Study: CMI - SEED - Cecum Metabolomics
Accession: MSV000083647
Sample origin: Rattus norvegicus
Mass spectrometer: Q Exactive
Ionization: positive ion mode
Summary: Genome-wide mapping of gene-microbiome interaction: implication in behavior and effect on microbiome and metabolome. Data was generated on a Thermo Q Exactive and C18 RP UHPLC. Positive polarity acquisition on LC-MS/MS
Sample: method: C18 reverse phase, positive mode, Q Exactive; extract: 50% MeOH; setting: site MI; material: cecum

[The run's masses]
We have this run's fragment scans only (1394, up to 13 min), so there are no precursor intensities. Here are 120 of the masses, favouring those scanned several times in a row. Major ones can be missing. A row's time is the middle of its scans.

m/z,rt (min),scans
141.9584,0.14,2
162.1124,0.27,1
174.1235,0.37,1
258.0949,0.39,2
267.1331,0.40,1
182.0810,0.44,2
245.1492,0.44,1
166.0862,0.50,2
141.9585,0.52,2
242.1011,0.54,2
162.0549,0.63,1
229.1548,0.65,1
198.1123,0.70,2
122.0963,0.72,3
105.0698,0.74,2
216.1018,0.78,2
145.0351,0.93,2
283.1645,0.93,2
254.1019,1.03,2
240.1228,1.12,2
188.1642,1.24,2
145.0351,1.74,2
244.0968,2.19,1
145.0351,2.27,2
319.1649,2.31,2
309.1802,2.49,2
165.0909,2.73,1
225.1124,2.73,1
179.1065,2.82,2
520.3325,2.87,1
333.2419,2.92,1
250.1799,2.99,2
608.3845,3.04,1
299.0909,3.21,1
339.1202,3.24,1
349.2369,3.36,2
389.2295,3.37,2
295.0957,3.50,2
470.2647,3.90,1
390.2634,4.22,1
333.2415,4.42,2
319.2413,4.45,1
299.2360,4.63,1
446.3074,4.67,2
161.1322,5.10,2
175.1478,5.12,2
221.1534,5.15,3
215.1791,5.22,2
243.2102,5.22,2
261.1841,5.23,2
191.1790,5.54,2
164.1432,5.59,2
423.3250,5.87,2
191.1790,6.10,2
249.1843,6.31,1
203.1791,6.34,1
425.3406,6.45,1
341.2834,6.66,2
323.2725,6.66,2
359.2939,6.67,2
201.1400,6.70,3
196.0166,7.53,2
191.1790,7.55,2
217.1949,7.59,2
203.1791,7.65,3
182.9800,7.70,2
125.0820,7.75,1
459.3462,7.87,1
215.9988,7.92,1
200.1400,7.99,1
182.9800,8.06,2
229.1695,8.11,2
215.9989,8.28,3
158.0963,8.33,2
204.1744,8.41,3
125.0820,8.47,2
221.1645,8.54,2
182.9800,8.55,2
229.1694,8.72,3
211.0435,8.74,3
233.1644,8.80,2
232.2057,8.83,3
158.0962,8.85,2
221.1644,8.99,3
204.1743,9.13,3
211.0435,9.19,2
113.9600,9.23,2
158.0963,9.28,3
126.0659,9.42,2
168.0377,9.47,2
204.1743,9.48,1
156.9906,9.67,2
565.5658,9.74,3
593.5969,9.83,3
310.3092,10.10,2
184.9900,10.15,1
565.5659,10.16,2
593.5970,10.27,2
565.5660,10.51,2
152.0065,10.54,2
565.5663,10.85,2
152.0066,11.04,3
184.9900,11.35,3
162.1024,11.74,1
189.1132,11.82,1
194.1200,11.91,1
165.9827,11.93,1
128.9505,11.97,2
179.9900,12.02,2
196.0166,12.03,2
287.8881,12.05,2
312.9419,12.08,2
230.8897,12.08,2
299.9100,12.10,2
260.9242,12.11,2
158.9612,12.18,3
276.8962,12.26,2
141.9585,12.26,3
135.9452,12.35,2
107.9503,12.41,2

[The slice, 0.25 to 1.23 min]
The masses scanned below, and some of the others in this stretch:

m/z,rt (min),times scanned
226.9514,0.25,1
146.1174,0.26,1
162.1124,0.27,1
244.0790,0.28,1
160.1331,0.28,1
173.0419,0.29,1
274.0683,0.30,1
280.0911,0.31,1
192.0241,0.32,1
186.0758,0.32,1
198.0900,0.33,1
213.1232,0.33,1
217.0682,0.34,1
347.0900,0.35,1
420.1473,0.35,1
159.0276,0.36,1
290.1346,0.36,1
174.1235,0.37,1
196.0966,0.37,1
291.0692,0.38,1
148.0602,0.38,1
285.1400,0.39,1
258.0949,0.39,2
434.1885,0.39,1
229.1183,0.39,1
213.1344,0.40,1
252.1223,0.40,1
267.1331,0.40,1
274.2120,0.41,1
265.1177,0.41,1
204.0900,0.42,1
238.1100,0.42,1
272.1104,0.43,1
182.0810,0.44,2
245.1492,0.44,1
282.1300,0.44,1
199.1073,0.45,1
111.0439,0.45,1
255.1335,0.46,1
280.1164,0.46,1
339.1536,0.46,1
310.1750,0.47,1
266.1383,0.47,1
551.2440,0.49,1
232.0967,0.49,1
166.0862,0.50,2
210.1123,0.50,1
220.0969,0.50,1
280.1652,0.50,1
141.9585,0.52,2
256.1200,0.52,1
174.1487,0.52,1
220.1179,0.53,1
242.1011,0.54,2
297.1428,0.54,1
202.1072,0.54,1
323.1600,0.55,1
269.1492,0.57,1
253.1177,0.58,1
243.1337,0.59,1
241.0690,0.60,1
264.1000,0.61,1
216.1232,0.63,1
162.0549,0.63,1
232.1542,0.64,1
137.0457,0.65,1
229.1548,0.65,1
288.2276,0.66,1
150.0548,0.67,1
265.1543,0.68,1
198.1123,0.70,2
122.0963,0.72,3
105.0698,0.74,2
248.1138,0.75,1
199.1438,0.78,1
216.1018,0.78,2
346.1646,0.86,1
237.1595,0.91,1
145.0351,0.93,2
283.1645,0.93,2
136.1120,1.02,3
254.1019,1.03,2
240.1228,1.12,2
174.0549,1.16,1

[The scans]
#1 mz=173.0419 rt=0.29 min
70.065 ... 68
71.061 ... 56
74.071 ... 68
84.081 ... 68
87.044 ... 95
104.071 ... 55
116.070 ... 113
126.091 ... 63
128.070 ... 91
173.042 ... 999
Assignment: Fragments with one fitting formula: 87.044 C4H7O2+. Formula: undetermined. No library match.

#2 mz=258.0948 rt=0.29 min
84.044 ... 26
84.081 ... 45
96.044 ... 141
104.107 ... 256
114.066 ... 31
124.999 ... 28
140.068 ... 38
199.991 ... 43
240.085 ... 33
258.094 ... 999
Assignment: Mass differences fit H2O to 240.085. Fragments with one fitting formula: 114.066 C4H8N3O+, 104.107 C5H14NO+, 96.044 C5H6NO+, 84.081 C5H10N+, 84.044 C4H6NO+. Commonly read as 104.107 (choline), 84.081 (lysine or pipecolate immonium), though other structures fit. Candidate ion formulas, none certain: C9H17NNaO6+ 0.41; C15H16NOS+ 0.10. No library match.

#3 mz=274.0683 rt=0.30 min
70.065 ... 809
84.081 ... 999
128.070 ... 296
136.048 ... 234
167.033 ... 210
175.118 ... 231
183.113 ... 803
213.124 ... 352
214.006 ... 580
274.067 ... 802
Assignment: Fragments with one fitting formula: 128.070 C6H10NO2+, 84.081 C5H10N+, 70.065 C4H8N+. Commonly read as 84.081 (lysine or pipecolate immonium), 70.065 (proline immonium), though other structures fit. Formula: undetermined. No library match.

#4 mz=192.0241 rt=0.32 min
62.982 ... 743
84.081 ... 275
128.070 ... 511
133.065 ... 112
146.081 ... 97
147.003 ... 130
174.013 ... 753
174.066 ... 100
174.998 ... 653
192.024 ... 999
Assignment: Mass differences fit NH3 to 174.998, H2O to 174.013, CH3NO to 147.003, C5H7NO3 to 62.982. Formula: undetermined. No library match.

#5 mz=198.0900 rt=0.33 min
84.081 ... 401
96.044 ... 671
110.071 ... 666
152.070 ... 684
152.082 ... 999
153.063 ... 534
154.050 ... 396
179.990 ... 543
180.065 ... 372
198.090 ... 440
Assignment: Fragments with one fitting formula: 96.044 C5H6NO+, 84.081 C5H10N+. Commonly read as 84.081 (lysine or pipecolate immonium), though other structures fit. Formula: undetermined. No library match.

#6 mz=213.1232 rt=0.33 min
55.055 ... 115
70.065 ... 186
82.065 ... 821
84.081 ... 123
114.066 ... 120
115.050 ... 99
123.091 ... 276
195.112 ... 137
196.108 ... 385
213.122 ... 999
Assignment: Best ion formula, uncertain: C10H17N2O3+. Confidence 0.78.
Assigned peaks: 55.055 C4H7+; 70.065 C4H8N+; 82.065 C5H8N+; 84.081 C5H10N+; 115.050 C4H7N2O2+; 123.091 C7H11N2+; 195.112 C10H15N2O2+; 213.122 C10H17N2O3+ precursor

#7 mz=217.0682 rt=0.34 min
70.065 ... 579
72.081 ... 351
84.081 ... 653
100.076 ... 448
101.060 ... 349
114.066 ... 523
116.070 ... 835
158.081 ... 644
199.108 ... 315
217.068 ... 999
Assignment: Fragments with one fitting formula: 114.066 C4H8N3O+, 101.060 C5H9O2+, 70.065 C4H8N+. Commonly read as 70.065 (proline immonium), though other structures fit. Formula: undetermined. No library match.

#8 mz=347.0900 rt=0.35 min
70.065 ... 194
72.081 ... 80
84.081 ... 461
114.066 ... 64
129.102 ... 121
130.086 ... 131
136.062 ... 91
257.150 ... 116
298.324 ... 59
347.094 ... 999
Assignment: Fragments with one fitting formula: 136.062 C5H6N5+, 130.086 C6H12NO2+, 129.102 C6H13N2O+, 114.066 C4H8N3O+, 84.081 C5H10N+, 72.081 C4H10N+, 70.065 C4H8N+. Commonly read as 136.062 (protonated adenine), 84.081 (lysine or pipecolate immonium), 70.065 (proline immonium), though other structures fit. Candidate ion formulas, none certain: C16H16ClN4O3+ 0.21; C13H19N2O7S+ 0.16. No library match.

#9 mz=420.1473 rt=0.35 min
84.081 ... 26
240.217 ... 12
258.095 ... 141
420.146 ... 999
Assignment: Likely formula C15H27NO11 ([M+Na]+, ion C15H27NNaO11+). This scan alone may not settle the call. Confidence 0.78.
Assigned peaks: 84.081 C5H10N+; 258.095 C9H17NNaO6+; 420.146 C15H27NNaO11+ precursor

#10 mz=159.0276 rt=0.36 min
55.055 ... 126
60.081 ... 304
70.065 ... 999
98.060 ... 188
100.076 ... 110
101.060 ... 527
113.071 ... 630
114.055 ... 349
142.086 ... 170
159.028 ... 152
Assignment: Best ion formula, uncertain: C5H4N4NaO+. Possibly formed in the source. Some main peaks are unassigned, so the spectrum may be mixed.

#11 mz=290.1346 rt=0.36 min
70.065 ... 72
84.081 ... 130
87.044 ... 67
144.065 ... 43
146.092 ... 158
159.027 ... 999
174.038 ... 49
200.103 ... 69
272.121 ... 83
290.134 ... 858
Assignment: Best ion formula, uncertain: C11H20N3O6+. This scan alone may not settle the call. Confidence 0.83.
Assigned peaks: 70.065 C4H8N+; 84.081 C5H10N+; 87.044 C4H7O2+; 144.065 C6H10NO3+; 146.092 C5H12N3O2+; 159.027 C4H5N3O4+•; 200.103 C8H14N3O3+; 290.134 C11H20N3O6+ precursor

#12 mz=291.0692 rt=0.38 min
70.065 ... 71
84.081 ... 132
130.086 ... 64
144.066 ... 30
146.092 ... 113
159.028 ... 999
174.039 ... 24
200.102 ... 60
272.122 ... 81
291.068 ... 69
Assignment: Likely Inosine, O=c1nc[nH]c2c1ncn2C1OC(CO)C(O)C1O (C10H12N4O5, [M+Na]+). Confidence 0.77. Class: Purine nucleosides.
Structure candidates for C10H12N4O5 [M+Na]+, most likely first: Inosine, O=c1nc[nH]c2c1ncn2C1OC(CO)C(O)C1O: 77%; none of these: 23%
Assigned peaks: 70.065 C4H8N+; 84.081 C5H10N+; 159.028 C5H4N4NaO+; 291.068 C10H12N4NaO5+ precursor

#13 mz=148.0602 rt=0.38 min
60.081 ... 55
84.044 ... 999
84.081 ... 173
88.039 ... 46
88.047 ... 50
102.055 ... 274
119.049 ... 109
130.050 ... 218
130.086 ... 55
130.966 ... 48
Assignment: Tentative: glutamic acid (C5H9NO4, [M+H]+), NC(CCC(=O)O)C(=O)O, or a close isomer.
Assigned peaks: 84.044 C4H6NO+; 102.055 C4H8NO2+; 130.050 C5H8NO3+

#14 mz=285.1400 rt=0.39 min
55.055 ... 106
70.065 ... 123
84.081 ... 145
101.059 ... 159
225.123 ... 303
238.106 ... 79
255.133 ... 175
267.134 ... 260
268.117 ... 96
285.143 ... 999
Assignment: Fragments with one fitting formula: 101.059 C5H9O2+, 84.081 C5H10N+, 70.065 C4H8N+, 55.055 C4H7+. Commonly read as 84.081 (lysine or pipecolate immonium), 70.065 (proline immonium), though other structures fit. Formula: undetermined. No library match.

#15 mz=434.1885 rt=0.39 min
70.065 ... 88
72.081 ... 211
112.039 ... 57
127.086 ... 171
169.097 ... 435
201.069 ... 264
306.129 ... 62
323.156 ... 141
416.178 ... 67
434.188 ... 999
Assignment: Likely formula C17H31N5O4S2 ([M+H]+, ion C17H32N5O4S2+). Confidence 0.87. Class: Carboxylic acids and derivatives.
Assigned peaks: 70.065 C4H8N+; 72.081 C4H10N+; 112.039 C5H6NO2+; 127.086 C6H11N2O+; 169.097 C8H13N2O2+; 306.129 C12H24N3O2S2+; 323.156 C12H27N4O2S2+; 416.178 C17H30N5O3S2+; 434.188 C17H32N5O4S2+ precursor

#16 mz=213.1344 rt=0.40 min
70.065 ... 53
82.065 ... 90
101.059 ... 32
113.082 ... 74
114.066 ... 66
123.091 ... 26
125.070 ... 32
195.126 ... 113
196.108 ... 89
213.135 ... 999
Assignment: Ion formula C9H17N4O2+; adduct and structure open. Confidence 0.98.
Assigned peaks: 70.065 C4H8N+; 82.065 C5H8N+; 101.059 C5H9O2+; 113.082 C4H9N4+; 114.066 C4H8N3O+; 123.091 C7H11N2+; 125.070 C6H9N2O+; 196.108 C9H14N3O2+; 213.135 C9H17N4O2+ precursor

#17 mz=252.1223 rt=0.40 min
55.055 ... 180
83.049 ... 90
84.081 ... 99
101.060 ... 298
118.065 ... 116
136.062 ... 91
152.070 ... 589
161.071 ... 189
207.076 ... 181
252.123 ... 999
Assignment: Ion formula C13H18NO4+; adduct and structure open. Confidence 0.99.
Assigned peaks: 55.055 C4H7+; 83.049 C5H7O+; 84.081 C5H10N+; 101.060 C5H9O2+; 118.065 C8H8N+; 152.070 C8H10NO2+; 252.123 C13H18NO4+ precursor

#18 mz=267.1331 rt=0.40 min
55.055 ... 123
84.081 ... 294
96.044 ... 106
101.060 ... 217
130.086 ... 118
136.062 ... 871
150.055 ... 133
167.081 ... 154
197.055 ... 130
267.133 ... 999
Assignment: Best ion formula, uncertain: C13H19N2O4+. This ion alone may not settle the call. Confidence 0.89.
Assigned peaks: 55.055 C4H7+; 84.081 C5H10N+; 96.044 C5H6NO+; 101.060 C5H9O2+; 130.086 C6H12NO2+; 150.055 C8H8NO2+; 167.081 C8H11N2O2+; 197.055 C8H9N2O4+; 267.133 C13H19N2O4+ precursor

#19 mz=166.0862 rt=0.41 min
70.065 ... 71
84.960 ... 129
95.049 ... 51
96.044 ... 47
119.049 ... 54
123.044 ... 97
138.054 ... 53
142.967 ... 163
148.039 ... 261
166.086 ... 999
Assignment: Likely formula C9H11NO2 ([M+H]+, ion C9H12NO2+).

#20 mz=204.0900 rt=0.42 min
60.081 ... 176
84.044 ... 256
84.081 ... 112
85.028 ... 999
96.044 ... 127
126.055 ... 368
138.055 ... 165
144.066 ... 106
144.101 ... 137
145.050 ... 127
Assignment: Fragments with one fitting formula: 138.055 C7H8NO2+, 96.044 C5H6NO+, 84.081 C5H10N+, 84.044 C4H6NO+, 60.081 C3H10N+. Commonly read as 84.044 (glutamate or glutamine fragment), though other structures fit. Formula: undetermined. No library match.

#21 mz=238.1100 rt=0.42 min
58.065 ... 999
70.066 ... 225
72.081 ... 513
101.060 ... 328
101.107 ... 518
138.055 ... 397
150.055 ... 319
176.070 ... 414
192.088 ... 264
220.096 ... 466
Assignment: Fragments with one fitting formula: 101.060 C5H9O2+, 72.081 C4H10N+, 58.065 C3H8N+. Formula: undetermined. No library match.

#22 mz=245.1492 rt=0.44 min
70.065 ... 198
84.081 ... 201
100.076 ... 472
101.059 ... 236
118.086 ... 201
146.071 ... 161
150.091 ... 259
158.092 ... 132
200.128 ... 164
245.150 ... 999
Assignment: Ion formula C11H21N2O4+; adduct and structure open. Confidence 1.00.
Assigned peaks: 70.065 C4H8N+; 84.081 C5H10N+; 100.076 C5H10NO+; 101.059 C5H9O2+; 118.086 C5H12NO2+; 150.091 C9H12NO+; 200.128 C10H18NO3+; 245.150 C11H21N2O4+ precursor

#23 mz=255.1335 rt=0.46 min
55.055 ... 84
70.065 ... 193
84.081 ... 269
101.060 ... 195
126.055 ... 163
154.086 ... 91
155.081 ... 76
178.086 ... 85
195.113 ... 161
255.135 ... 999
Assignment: Ion formula C12H19N2O4+; adduct and structure open. Confidence 0.98. Class: Carboxylic acids and derivatives.
Structure candidates for C12H18N2O4 [M+H]+, most likely first: Pyridosine, Cc1cc(=O)c(O)cn1CCCCC(N)C(=O)O: 24%; Furosine, NC(CCCCNCC(=O)c1ccco1)C(=O)O: 5%; none of these: 71%
Assigned peaks: 55.055 C4H7+; 70.065 C4H8N+; 84.081 C5H10N+; 101.060 C5H9O2+; 126.055 C6H8NO2+; 154.086 C8H12NO2+; 155.081 C7H11N2O2+; 178.086 C10H12NO2+; 195.113 C10H15N2O2+; 255.135 C12H19N2O4+ precursor

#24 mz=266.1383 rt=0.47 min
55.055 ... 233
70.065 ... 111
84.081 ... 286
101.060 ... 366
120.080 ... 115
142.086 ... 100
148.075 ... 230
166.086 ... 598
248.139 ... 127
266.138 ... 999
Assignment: Ion formula C14H20NO4+; adduct and structure open. Confidence 0.99.
Assigned peaks: 55.055 C4H7+; 70.065 C4H8N+; 84.081 C5H10N+; 101.060 C5H9O2+; 120.080 C8H10N+; 142.086 C7H12NO2+; 148.075 C9H10NO+; 166.086 C9H12NO2+; 266.138 C14H20NO4+ precursor

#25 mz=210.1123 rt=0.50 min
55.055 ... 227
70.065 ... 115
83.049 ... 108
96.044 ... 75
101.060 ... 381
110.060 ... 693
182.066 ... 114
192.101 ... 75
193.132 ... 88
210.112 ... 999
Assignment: Ion formula C11H16NO3+; adduct and structure open. Confidence 0.99.
Assigned peaks: 55.055 C4H7+; 70.065 C4H8N+; 83.049 C5H7O+; 96.044 C5H6NO+; 101.060 C5H9O2+; 110.060 C6H8NO+; 192.101 C11H14NO2+; 210.112 C11H16NO3+ precursor

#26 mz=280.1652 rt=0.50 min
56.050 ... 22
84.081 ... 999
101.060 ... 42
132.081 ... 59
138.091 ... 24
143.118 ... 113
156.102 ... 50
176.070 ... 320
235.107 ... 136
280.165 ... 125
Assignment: Ion formula C14H22N3O3+; adduct and structure open. Confidence 0.98.
Assigned peaks: 84.081 C5H10N+; 101.060 C5H9O2+; 132.081 C9H10N+; 143.118 C7H15N2O+; 156.102 C8H14NO2+; 176.070 C10H10NO2+; 235.107 C12H15N2O3+; 280.165 C14H22N3O3+ precursor

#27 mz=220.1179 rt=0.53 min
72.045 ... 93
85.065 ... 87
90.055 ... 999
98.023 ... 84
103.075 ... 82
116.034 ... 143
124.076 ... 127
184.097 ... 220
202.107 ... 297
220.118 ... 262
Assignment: C9H17NO5, seen as [M+H]+. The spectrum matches pantothenic acid, CC(C)(CO)C(O)C(=O)NCCC(=O)O (MSI level 2).
Assigned peaks: 72.045 C3H6NO+; 85.065 C5H9O+; 90.055 C3H8NO2+; 98.023 C4H4NO2+; 103.075 C5H11O2+; 116.034 C4H6NO3+; 124.076 C7H10NO+; 184.097 C9H14NO3+; 202.107 C9H16NO4+; 220.118 C9H18NO5+ precursor

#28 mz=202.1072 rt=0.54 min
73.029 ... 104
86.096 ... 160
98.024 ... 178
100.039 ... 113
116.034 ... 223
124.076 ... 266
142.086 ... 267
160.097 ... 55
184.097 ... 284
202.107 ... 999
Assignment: Appears at about the same time as scan 27, and the two masses fit one molecule, C9H17NO5, as [M+H]+ there and [M+H-H2O]+ here. So this ion is probably C9H16NO4+.
Assigned peaks: 73.029 C3H5O2+; 86.096 C5H12N+; 98.024 C4H4NO2+; 100.039 C4H6NO2+; 116.034 C4H6NO3+; 124.076 C7H10NO+; 142.086 C7H12NO2+; 160.097 C7H14NO3+; 184.097 C9H14NO3+; 202.107 C9H16NO4+ precursor

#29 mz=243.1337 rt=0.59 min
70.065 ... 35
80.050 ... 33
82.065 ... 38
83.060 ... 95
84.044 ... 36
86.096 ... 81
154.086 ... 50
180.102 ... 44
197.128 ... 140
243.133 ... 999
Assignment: Ion formula C11H19N2O4+; adduct and structure open. Confidence 1.00. Class: Carboxylic acids and derivatives.
Assigned peaks: 70.065 C4H8N+; 80.050 C5H6N+; 82.065 C5H8N+; 83.060 C4H7N2+; 84.044 C4H6NO+; 86.096 C5H12N+; 154.086 C8H12NO2+; 180.102 C10H14NO2+; 197.128 C10H17N2O2+; 243.133 C11H19N2O4+ precursor

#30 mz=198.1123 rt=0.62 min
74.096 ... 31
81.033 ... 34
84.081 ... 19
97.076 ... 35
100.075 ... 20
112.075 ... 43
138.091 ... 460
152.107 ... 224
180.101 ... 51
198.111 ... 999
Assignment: Ion formula C10H16NO3+; adduct and structure open. Confidence 1.00.
Assigned peaks: 74.096 C4H12N+; 81.033 C5H5O+; 84.081 C5H10N+; 100.075 C5H10NO+; 112.075 C6H10NO+; 138.091 C8H12NO+; 152.107 C9H14NO+; 180.101 C10H14NO2+; 198.111 C10H16NO3+ precursor

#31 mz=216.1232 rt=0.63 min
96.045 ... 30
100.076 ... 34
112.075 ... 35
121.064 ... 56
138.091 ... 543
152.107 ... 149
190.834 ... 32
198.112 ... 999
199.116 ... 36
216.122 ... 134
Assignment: Likely formula C10H17NO4 ([M+H]+, ion C10H18NO4+). Confidence 0.93.
Assigned peaks: 121.064 C8H9O+; 138.091 C8H12NO+; 152.107 C9H14NO+; 198.112 C10H16NO3+; 216.122 C10H18NO4+ precursor

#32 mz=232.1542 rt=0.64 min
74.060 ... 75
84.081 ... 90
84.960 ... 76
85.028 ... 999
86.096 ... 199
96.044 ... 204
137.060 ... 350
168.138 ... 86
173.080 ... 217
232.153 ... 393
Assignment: Lipid: CAR 4:0 (C11H21NO4, [M+H]+).
Assigned peaks: 74.060 C3H8NO+; 84.081 C5H10N+; 85.028 C4H5O2+; 86.096 C5H12N+; 96.044 C5H6NO+; 137.060 C8H9O2+; 168.138 C10H18NO+; 173.080 C8H13O4+; 232.153 C11H22NO4+ precursor

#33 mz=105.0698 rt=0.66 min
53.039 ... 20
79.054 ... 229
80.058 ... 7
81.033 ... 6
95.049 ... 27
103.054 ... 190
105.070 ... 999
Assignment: Ion formula C8H9+; adduct and structure open. Confidence 1.00.
Assigned peaks: 53.039 C4H5+; 79.054 C6H7+; 105.070 C8H9+ precursor

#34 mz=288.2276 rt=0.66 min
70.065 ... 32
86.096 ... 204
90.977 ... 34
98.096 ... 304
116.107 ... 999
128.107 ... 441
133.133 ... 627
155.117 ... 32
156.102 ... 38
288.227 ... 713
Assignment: Likely formula C14H29N3O3 ([M+H]+, ion C14H30N3O3+). Confidence 0.95. Class: Carboxylic acids and derivatives.
Assigned peaks: 86.096 C5H12N+; 98.096 C6H12N+; 116.107 C6H14NO+; 128.107 C7H14NO+; 133.133 C6H17N2O+; 288.227 C14H30N3O3+ precursor

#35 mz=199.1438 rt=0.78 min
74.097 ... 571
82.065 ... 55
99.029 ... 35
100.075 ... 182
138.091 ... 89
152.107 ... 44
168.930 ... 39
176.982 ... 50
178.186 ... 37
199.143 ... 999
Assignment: Ion formula C10H19N2O2+; adduct and structure open. Confidence 0.99.
Structure candidates for C10H15NO2 [M+NH4]+, most likely first: Etilefrine, CCNCC(O)c1cccc(O)c1: 23%; none of these: 77%
Assigned peaks: 74.097 C4H12N+; 82.065 C5H8N+; 100.075 C5H10NO+; 138.091 C8H12NO+; 152.107 C9H14NO+; 199.143 C10H19N2O2+ precursor

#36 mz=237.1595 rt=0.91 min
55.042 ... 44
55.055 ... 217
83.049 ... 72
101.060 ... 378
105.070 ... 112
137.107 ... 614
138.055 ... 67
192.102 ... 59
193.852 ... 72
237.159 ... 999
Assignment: Ion formula C13H21N2O2+; adduct and structure open. Confidence 0.98.
Assigned peaks: 55.055 C4H7+; 83.049 C5H7O+; 101.060 C5H9O2+; 105.070 C8H9+; 137.107 C8H13N2+; 138.055 C7H8NO2+; 192.102 C11H14NO2+; 237.159 C13H21N2O2+ precursor

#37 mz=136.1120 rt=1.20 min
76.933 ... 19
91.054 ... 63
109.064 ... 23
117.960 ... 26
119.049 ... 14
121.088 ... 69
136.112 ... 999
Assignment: Ion formula C9H14N+; adduct and structure open. Confidence 0.99.
Assigned peaks: 91.054 C7H7+; 121.088 C8H11N+•; 136.112 C9H14N+ precursor

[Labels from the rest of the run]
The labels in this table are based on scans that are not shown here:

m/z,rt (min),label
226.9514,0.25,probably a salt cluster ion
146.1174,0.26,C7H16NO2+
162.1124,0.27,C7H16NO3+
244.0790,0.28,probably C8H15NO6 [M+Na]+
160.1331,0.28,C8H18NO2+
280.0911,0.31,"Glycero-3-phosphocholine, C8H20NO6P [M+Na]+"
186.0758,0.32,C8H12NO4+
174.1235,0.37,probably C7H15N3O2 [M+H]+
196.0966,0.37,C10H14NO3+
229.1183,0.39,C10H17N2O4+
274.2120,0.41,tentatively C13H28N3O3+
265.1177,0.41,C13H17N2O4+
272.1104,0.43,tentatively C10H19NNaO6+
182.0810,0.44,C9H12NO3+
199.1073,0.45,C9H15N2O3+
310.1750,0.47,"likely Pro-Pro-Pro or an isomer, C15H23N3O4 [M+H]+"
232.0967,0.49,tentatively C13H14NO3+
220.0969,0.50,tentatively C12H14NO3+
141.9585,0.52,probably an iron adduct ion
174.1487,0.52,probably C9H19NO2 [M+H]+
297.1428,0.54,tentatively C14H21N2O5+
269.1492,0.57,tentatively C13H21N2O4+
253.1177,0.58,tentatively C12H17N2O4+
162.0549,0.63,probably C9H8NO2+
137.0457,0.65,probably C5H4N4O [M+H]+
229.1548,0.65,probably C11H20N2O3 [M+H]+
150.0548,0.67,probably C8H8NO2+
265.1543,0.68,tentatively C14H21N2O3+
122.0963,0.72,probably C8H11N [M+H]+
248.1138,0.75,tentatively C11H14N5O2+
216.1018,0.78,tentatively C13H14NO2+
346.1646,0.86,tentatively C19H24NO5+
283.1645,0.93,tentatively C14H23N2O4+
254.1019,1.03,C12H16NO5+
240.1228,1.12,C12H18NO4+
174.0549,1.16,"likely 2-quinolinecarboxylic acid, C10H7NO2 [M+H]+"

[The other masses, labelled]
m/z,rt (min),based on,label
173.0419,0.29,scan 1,not assigned
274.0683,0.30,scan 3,not assigned
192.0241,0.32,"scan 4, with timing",probably [M+2Na-H]+ of the molecule that gives 148.0602 (tentatively glutamic acid or an isomer)
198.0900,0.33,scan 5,not assigned
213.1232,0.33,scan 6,tentatively C10H17N2O3+
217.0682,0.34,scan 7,not assigned
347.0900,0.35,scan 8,not assigned
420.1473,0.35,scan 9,probably C15H27NO11 [M+Na]+
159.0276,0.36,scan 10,tentatively C5H4N4NaO+ (the spectrum may be mixed)
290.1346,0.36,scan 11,tentatively C11H20N3O6+
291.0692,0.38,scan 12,"likely Inosine, C10H12N4O5 [M+Na]+"
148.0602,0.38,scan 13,"tentatively glutamic acid or an isomer, C5H9NO4 [M+H]+"
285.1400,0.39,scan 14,not assigned
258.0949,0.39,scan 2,not assigned
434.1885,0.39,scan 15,probably C17H31N5O4S2 [M+H]+
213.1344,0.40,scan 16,C9H17N4O2+
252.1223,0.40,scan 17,C13H18NO4+
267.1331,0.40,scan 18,tentatively C13H19N2O4+
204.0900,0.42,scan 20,not assigned
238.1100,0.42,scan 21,not assigned
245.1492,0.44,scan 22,C11H21N2O4+
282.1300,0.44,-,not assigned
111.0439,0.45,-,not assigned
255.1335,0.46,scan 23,C12H19N2O4+
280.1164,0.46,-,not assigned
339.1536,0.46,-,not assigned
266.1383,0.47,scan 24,C14H20NO4+
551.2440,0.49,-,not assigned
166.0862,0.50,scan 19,probably C9H11NO2 [M+H]+
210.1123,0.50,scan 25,C11H16NO3+
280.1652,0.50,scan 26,C14H22N3O3+
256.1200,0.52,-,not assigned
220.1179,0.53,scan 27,"putatively pantothenic acid, C9H17NO5 [M+H]+"
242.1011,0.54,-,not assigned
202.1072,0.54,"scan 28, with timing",probably [M+H-H2O]+ of the molecule that gives 220.1179 (putatively pantothenic acid)
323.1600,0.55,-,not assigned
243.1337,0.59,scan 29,C11H19N2O4+
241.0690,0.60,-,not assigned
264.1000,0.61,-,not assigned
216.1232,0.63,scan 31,probably C10H17NO4 [M+H]+
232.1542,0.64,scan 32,"CAR 4:0, C11H21NO4 [M+H]+"
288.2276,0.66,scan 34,probably C14H29N3O3 [M+H]+
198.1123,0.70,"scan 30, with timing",probably [M+H-H2O]+ of the molecule that gives 216.1232 (C10H17NO4)
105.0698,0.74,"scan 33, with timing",probably [M+H-NH3]+ of the molecule that gives 122.0963 (C8H11N)
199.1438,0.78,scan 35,C10H19N2O2+
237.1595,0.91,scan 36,C13H21N2O2+
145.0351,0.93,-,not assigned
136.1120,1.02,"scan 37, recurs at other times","C9H14N+ (perhaps background, or a peak's tail)"

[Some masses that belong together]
- At 0.38 min, 2 masses probably come from one molecule, tentatively glutamic acid or an isomer (C5H9NO4): 148.0602 [M+H]+ and 192.0241 [M+2Na-H]+.
- At 0.53 min, 2 masses probably come from one molecule, putatively pantothenic acid (C9H17NO5): 220.1179 [M+H]+ and 202.1072 [M+H-H2O]+.
- At 0.63 min, 2 masses probably come from one molecule, C10H17NO4: 216.1232 [M+H]+ and 198.1123 [M+H-H2O]+.
- At 0.72 min, 2 masses probably come from one molecule, C8H11N: 122.0963 [M+H]+ and 105.0698 [M+H-NH3]+.